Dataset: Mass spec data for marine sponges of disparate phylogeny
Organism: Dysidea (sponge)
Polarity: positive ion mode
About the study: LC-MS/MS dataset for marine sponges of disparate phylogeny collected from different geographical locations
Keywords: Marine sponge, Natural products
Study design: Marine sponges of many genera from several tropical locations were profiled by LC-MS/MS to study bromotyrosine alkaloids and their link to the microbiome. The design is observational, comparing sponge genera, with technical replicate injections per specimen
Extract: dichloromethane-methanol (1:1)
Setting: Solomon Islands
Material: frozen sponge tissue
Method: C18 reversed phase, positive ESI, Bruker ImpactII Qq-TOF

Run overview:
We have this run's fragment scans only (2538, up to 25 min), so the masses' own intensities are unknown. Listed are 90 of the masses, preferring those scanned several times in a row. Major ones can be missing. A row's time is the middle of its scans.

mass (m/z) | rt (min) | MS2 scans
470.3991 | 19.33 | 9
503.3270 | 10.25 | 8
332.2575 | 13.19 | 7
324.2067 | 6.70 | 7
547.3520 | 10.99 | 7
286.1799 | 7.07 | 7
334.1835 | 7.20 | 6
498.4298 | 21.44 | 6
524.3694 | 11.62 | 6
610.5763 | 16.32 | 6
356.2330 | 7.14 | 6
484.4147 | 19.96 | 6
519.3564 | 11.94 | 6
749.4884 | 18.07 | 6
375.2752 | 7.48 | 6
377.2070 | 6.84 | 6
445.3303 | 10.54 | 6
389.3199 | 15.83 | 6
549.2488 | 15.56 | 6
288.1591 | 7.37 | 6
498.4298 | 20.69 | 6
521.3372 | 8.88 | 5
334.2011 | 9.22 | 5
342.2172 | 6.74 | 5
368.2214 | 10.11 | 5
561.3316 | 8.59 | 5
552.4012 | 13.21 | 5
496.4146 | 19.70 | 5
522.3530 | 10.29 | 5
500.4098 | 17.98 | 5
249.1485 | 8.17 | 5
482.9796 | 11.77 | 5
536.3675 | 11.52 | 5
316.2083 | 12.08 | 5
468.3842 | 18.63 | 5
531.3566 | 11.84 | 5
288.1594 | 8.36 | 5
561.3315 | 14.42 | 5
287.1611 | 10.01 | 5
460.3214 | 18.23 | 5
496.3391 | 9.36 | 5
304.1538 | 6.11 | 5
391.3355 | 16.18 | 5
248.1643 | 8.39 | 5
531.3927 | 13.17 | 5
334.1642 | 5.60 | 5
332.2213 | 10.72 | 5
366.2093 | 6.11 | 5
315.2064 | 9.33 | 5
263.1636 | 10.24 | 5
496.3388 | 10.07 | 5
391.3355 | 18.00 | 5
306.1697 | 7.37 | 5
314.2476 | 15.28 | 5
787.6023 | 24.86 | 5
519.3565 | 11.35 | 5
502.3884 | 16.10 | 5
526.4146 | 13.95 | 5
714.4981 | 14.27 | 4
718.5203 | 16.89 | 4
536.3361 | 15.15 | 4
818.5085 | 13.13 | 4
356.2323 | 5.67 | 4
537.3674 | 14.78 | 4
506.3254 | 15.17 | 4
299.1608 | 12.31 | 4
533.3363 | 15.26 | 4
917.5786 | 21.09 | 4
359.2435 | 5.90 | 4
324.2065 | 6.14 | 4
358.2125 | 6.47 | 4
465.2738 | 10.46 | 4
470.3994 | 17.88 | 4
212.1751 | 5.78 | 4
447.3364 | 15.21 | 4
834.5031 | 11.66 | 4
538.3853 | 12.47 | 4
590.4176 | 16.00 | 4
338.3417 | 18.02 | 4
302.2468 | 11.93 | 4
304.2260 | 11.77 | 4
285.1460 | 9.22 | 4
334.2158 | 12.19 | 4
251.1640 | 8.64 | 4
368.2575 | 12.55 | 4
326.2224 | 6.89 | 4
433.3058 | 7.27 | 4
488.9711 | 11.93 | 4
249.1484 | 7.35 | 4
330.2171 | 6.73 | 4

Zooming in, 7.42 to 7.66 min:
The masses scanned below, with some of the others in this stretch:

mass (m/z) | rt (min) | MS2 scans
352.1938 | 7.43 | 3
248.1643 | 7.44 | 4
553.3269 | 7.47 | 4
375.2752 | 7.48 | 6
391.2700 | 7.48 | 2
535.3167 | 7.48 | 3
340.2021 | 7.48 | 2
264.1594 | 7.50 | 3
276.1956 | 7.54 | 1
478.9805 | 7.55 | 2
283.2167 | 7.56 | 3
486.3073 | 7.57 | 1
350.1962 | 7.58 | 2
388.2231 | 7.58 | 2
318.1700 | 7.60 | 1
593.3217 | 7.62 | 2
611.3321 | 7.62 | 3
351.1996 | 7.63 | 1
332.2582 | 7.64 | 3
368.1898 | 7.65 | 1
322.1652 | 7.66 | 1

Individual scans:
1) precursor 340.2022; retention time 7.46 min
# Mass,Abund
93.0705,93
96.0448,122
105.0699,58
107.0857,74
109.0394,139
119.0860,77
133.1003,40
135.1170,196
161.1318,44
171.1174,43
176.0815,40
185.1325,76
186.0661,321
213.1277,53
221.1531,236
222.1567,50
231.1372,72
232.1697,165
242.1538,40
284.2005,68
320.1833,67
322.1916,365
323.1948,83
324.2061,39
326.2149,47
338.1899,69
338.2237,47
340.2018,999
Neutral losses: H2O to 322.1916. Candidate ion formulas, none certain: C20H26N3O2+, score 0.78. The first would be C20H25N3O2 as [M+H]+. Assuming C20H26N3O2+: fragment formulas: 322.1916 C20H24N3O+, 284.2005 C19H26NO+, 242.1538 C16H20NO+, 232.1697 C15H22NO+, 231.1372 C15H19O2+, 221.1531 C14H21O2+, 213.1277 C15H17O+, 186.0661 C10H8N3O+, 185.1325 C14H17+, 176.0815 C9H10N3O+, 171.1174 C13H15+, 161.1318 C12H17+, 133.1003 C10H13+, 119.0860 C9H11+, 109.0394 C5H5N2O+, 107.0857 C8H11+, 105.0699 C8H9+, 96.0448 C5H6NO+, 93.0705 C7H9+. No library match.

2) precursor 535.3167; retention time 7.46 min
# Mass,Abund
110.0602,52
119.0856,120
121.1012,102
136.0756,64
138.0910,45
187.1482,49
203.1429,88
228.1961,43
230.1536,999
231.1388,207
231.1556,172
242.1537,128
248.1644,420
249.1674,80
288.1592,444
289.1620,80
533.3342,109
Fragments with one fitting formula: 136.0756 C8H10NO+, 119.0856 C9H11+, 110.0602 C6H8NO+. Formula: undetermined. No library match.

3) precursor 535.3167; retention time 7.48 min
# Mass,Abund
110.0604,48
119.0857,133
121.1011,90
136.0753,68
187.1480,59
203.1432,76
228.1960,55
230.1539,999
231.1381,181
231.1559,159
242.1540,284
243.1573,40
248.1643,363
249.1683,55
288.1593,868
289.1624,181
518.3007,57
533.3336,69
Fragments with one fitting formula: 119.0857 C9H11+. Formula: undetermined. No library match.

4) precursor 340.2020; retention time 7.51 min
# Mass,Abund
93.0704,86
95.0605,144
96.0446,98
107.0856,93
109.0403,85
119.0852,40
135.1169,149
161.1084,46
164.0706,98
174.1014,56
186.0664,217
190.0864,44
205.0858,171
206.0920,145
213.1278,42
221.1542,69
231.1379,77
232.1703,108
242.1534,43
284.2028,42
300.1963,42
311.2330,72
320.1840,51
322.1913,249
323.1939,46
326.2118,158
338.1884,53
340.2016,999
Neutral losses: H2O to 322.1913. Fragments with one fitting formula: 119.0852 C9H11+, 107.0856 C8H11+, 96.0446 C5H6NO+, 95.0605 C5H7N2+, 93.0704 C7H9+. Candidate ion formulas, none certain: C18H31NO3P+, score 0.13. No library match.

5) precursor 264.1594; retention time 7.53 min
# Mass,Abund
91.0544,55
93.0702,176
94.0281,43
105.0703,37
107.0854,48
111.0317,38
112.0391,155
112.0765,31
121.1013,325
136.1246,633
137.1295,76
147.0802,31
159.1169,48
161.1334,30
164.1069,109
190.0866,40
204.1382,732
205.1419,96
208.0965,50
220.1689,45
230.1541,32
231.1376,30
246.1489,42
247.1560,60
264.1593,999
Composition C15H22NO3+; not identified further.
Annotated peaks: 91.0544 C7H7+; 93.0702 C7H9+; 94.0281 C5H4NO+; 105.0703 C8H9+; 107.0854 C8H11+; 112.0391 C5H6NO2+; 147.0802 C10H11O+; 159.1169 C12H15+; 164.1069 C10H14NO+; 190.0866 C11H12NO2+ (loss of C4H10O); 204.1382 C13H18NO+ (loss of C2H4O2); 208.0965 C11H14NO3+ (loss of C4H8); 220.1689 C14H22NO+ (loss of CO2); 246.1489 C15H20NO2+ (loss of H2O); 264.1593 C15H22NO3+ (precursor)

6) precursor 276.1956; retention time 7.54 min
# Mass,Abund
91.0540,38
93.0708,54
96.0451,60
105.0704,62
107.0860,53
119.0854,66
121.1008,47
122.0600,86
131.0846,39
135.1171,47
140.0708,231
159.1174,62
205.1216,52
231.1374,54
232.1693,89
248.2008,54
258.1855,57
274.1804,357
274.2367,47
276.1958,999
Composition C17H26NO2+; not identified further.
Annotated peaks: 91.0540 C7H7+; 96.0451 C5H6NO+; 105.0704 C8H9+; 107.0860 C8H11+; 119.0854 C9H11+; 122.0600 C7H8NO+; 131.0846 C10H11+; 140.0708 C7H10NO2+; 159.1174 C12H15+; 205.1216 C13H17O2+ (loss of C4H9N); 231.1374 C15H19O2+ (loss of C2H7N); 232.1693 C15H22NO+ (loss of C2H4O); 248.2008 C16H26NO+ (loss of CO); 258.1855 C17H24NO+ (loss of H2O); 276.1958 C17H26NO2+ (precursor)

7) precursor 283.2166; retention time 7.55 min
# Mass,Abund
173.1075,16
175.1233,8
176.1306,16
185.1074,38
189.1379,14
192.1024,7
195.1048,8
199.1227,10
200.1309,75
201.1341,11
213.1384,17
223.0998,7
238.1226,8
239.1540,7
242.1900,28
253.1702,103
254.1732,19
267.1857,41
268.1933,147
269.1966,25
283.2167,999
C19H27N2+; most likely C19H26N2 as [M+H]+. No structure assigned.
Annotated peaks: 173.1075 C11H13N2+; 175.1233 C11H15N2+; 176.1306 C11H16N2+•; 185.1074 C12H13N2+ (loss of C7H14); 189.1379 C12H17N2+ (loss of C7H10); 199.1227 C13H15N2+ (loss of C6H12); 200.1309 C13H16N2+•; 213.1384 C14H17N2+ (loss of C5H10); 239.1540 C16H19N2+ (loss of C3H8); 242.1900 C17H24N+ (loss of C2H3N); 253.1702 C17H21N2+ (loss of C2H6); 267.1857 C18H23N2+ (loss of CH4); 268.1933 C18H24N2+•; 283.2167 C19H27N2+ (precursor)

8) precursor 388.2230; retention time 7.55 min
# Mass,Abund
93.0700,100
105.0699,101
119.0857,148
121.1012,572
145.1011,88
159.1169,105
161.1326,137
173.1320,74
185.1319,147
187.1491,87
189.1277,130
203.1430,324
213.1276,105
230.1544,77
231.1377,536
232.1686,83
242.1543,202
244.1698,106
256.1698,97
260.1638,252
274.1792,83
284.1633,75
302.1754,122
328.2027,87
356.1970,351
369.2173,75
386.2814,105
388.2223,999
Neutral losses: CH4O to 356.1970, C2H4O2 to 328.2027. Fragments with one fitting formula: 173.1320 C13H17+, 161.1326 C12H17+, 159.1169 C12H15+, 145.1011 C11H13+, 119.0857 C9H11+, 105.0699 C8H9+, 93.0700 C7H9+. Candidate ion formulas, none certain: C21H30N3O4+, score 0.28. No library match.

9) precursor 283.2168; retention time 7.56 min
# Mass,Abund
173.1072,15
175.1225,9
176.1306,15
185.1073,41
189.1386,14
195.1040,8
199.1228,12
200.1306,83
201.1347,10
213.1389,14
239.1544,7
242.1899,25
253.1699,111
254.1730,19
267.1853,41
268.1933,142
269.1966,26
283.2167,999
Composition C19H27N2+; not identified further.
Annotated peaks: 173.1072 C11H13N2+; 175.1225 C11H15N2+; 176.1306 C11H16N2+•; 185.1073 C12H13N2+ (loss of C7H14); 189.1386 C12H17N2+ (loss of C7H10); 199.1228 C13H15N2+ (loss of C6H12); 200.1306 C13H16N2+•; 213.1389 C14H17N2+ (loss of C5H10); 239.1544 C16H19N2+ (loss of C3H8); 242.1899 C17H24N+ (loss of C2H3N); 253.1699 C17H21N2+ (loss of C2H6); 267.1853 C18H23N2+ (loss of CH4); 268.1933 C18H24N2+•; 283.2167 C19H27N2+ (precursor)

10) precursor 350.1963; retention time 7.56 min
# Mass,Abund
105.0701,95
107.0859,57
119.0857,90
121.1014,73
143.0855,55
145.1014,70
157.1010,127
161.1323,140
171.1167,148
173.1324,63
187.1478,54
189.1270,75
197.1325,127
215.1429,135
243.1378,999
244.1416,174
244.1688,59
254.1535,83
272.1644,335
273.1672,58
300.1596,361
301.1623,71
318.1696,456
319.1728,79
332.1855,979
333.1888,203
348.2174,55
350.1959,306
C19H28NO5+; most likely C19H27NO5 as [M+H]+. No structure assigned.
Annotated peaks: 105.0701 C8H9+; 107.0859 C8H11+; 119.0857 C9H11+; 143.0855 C11H11+; 145.1014 C11H13+; 157.1010 C12H13+; 161.1323 C12H17+; 171.1167 C13H15+; 173.1324 C13H17+; 187.1478 C14H19+; 189.1270 C13H17O+; 197.1325 C15H17+; 215.1429 C15H19O+; 243.1378 C16H19O2+; 244.1688 C16H22NO+; 254.1535 C17H20NO+; 272.1644 C17H22NO2+ (loss of C2H6O3); 300.1596 C18H22NO3+; 318.1696 C18H24NO4+ (loss of CH4O); 332.1855 C19H26NO4+ (loss of H2O); 350.1959 C19H28NO5+ (precursor)

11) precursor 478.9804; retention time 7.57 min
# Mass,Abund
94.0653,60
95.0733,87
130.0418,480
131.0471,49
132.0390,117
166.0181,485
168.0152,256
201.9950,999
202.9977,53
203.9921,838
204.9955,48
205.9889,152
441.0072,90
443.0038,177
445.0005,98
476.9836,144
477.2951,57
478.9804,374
Neutral losses: HCl to 443.0038. Fragments with one fitting formula: 94.0653 C6H8N+. Formula: undetermined. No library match.

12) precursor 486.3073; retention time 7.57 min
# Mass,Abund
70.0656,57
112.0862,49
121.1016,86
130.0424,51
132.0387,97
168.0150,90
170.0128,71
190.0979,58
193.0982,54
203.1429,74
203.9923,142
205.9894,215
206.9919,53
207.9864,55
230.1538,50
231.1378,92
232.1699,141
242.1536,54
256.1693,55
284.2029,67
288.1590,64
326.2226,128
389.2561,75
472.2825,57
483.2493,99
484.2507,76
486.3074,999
Fragments with one fitting formula: 112.0862 C5H10N3+, 70.0656 C4H8N+. Formula: undetermined. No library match.

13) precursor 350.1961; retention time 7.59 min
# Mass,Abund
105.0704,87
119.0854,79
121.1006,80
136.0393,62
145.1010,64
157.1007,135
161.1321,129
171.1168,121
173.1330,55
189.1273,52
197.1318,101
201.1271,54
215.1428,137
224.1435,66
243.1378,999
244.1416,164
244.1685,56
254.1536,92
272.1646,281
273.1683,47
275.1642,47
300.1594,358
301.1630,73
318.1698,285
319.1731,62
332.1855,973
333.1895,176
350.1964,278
C19H28NO5+; most likely C19H27NO5 as [M+H]+. No structure assigned.
Annotated peaks: 105.0704 C8H9+; 119.0854 C9H11+; 136.0393 C7H6NO2+; 145.1010 C11H13+; 157.1007 C12H13+; 161.1321 C12H17+; 171.1168 C13H15+; 173.1330 C13H17+; 189.1273 C13H17O+; 197.1318 C15H17+; 201.1271 C14H17O+; 215.1428 C15H19O+; 224.1435 C16H18N+; 243.1378 C16H19O2+; 244.1685 C16H22NO+; 254.1536 C17H20NO+; 272.1646 C17H22NO2+ (loss of C2H6O3); 275.1642 C17H23O3+ (loss of C2H5NO2); 300.1594 C18H22NO3+; 318.1698 C18H24NO4+ (loss of CH4O); 332.1855 C19H26NO4+ (loss of H2O); 350.1964 C19H28NO5+ (precursor)

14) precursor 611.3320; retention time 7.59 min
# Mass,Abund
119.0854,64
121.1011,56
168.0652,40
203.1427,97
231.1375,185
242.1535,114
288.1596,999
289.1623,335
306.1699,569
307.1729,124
Ion formula probably C34H47N2O8+.
Annotated peaks: 119.0854 C9H11+; 168.0652 C8H10NO3+; 203.1427 C14H19O+; 231.1375 C15H19O2+; 242.1535 C16H20NO+; 288.1596 C17H22NO3+; 306.1699 C17H24NO4+

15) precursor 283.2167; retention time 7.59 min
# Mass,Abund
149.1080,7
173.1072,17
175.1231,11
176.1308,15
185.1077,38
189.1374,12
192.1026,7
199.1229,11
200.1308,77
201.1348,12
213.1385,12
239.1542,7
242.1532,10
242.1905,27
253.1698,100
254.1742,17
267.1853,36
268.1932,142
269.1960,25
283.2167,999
Composition C19H27N2+; not identified further.
Annotated peaks: 149.1080 C9H13N2+; 173.1072 C11H13N2+; 175.1231 C11H15N2+; 176.1308 C11H16N2+•; 185.1077 C12H13N2+ (loss of C7H14); 189.1374 C12H17N2+ (loss of C7H10); 199.1229 C13H15N2+ (loss of C6H12); 200.1308 C13H16N2+•; 213.1385 C14H17N2+ (loss of C5H10); 239.1542 C16H19N2+ (loss of C3H8); 242.1905 C17H24N+ (loss of C2H3N); 253.1698 C17H21N2+ (loss of C2H6); 267.1853 C18H23N2+ (loss of CH4); 268.1932 C18H24N2+•; 283.2167 C19H27N2+ (precursor)

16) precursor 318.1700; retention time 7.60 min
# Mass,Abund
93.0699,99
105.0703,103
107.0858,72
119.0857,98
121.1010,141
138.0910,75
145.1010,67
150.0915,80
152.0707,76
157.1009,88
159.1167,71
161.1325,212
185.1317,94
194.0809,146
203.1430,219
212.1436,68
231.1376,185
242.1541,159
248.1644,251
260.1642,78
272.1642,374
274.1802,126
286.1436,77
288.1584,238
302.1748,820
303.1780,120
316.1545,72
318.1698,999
Ion formula probably C18H24NO4+.
Annotated peaks: 93.0699 C7H9+; 105.0703 C8H9+; 107.0858 C8H11+; 119.0857 C9H11+; 138.0910 C8H12NO+; 145.1010 C11H13+; 150.0915 C9H12NO+; 152.0707 C8H10NO2+; 157.1009 C12H13+; 159.1167 C12H15+; 161.1325 C12H17+; 185.1317 C14H17+; 194.0809 C10H12NO3+; 203.1430 C14H19O+; 212.1436 C15H18N+; 231.1376 C15H19O2+ (loss of C3H5NO2); 242.1541 C16H20NO+ (loss of C2H4O3); 248.1644 C15H22NO2+ (loss of C3H2O2); 260.1642 C16H22NO2+ (loss of C2H2O2); 272.1642 C17H22NO2+ (loss of CH2O2); 274.1802 C17H24NO2+ (loss of CO2); 286.1436 C17H20NO3+ (loss of CH4O); 288.1584 C17H22NO3+ (loss of CH2O); 318.1698 C18H24NO4+ (precursor)

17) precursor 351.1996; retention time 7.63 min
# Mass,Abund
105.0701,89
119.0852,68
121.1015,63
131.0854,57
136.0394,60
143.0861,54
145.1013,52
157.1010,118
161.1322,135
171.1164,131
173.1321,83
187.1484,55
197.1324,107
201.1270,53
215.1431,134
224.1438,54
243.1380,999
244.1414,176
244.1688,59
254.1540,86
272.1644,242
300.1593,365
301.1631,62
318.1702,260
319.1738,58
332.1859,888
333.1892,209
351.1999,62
Fragments with one fitting formula: 173.1321 C13H17+, 171.1164 C13H15+, 161.1322 C12H17+, 157.1010 C12H13+, 145.1013 C11H13+, 131.0854 C10H11+, 119.0852 C9H11+, 105.0701 C8H9+. Formula: undetermined. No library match.

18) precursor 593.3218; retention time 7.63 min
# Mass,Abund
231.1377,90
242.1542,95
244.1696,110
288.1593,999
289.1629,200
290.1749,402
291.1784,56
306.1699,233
Ion formula probably C34H45N2O7+.
Annotated peaks: 231.1377 C15H19O2+; 242.1542 C16H20NO+; 244.1696 C16H22NO+; 288.1593 C17H22NO3+; 290.1749 C17H24NO3+; 306.1699 C17H24NO4+

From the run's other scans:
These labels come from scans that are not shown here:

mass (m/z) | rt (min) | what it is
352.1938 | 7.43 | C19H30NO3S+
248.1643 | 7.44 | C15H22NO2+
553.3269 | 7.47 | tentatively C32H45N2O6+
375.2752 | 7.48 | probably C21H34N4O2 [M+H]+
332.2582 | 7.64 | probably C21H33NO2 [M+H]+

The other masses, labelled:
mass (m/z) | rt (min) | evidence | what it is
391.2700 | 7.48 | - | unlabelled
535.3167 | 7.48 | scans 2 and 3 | unlabelled
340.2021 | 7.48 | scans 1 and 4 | unlabelled
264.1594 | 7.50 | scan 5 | C15H22NO3+
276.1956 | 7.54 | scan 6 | C17H26NO2+
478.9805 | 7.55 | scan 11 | unlabelled
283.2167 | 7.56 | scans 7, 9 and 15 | probably C19H26N2 [M+H]+
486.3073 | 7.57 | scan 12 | unlabelled
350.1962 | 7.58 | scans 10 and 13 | probably C19H27NO5 [M+H]+
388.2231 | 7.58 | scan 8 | unlabelled
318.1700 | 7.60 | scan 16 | tentatively C18H24NO4+
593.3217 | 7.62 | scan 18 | tentatively C34H45N2O7+
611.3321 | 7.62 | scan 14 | tentatively C34H47N2O8+
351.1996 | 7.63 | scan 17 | unlabelled
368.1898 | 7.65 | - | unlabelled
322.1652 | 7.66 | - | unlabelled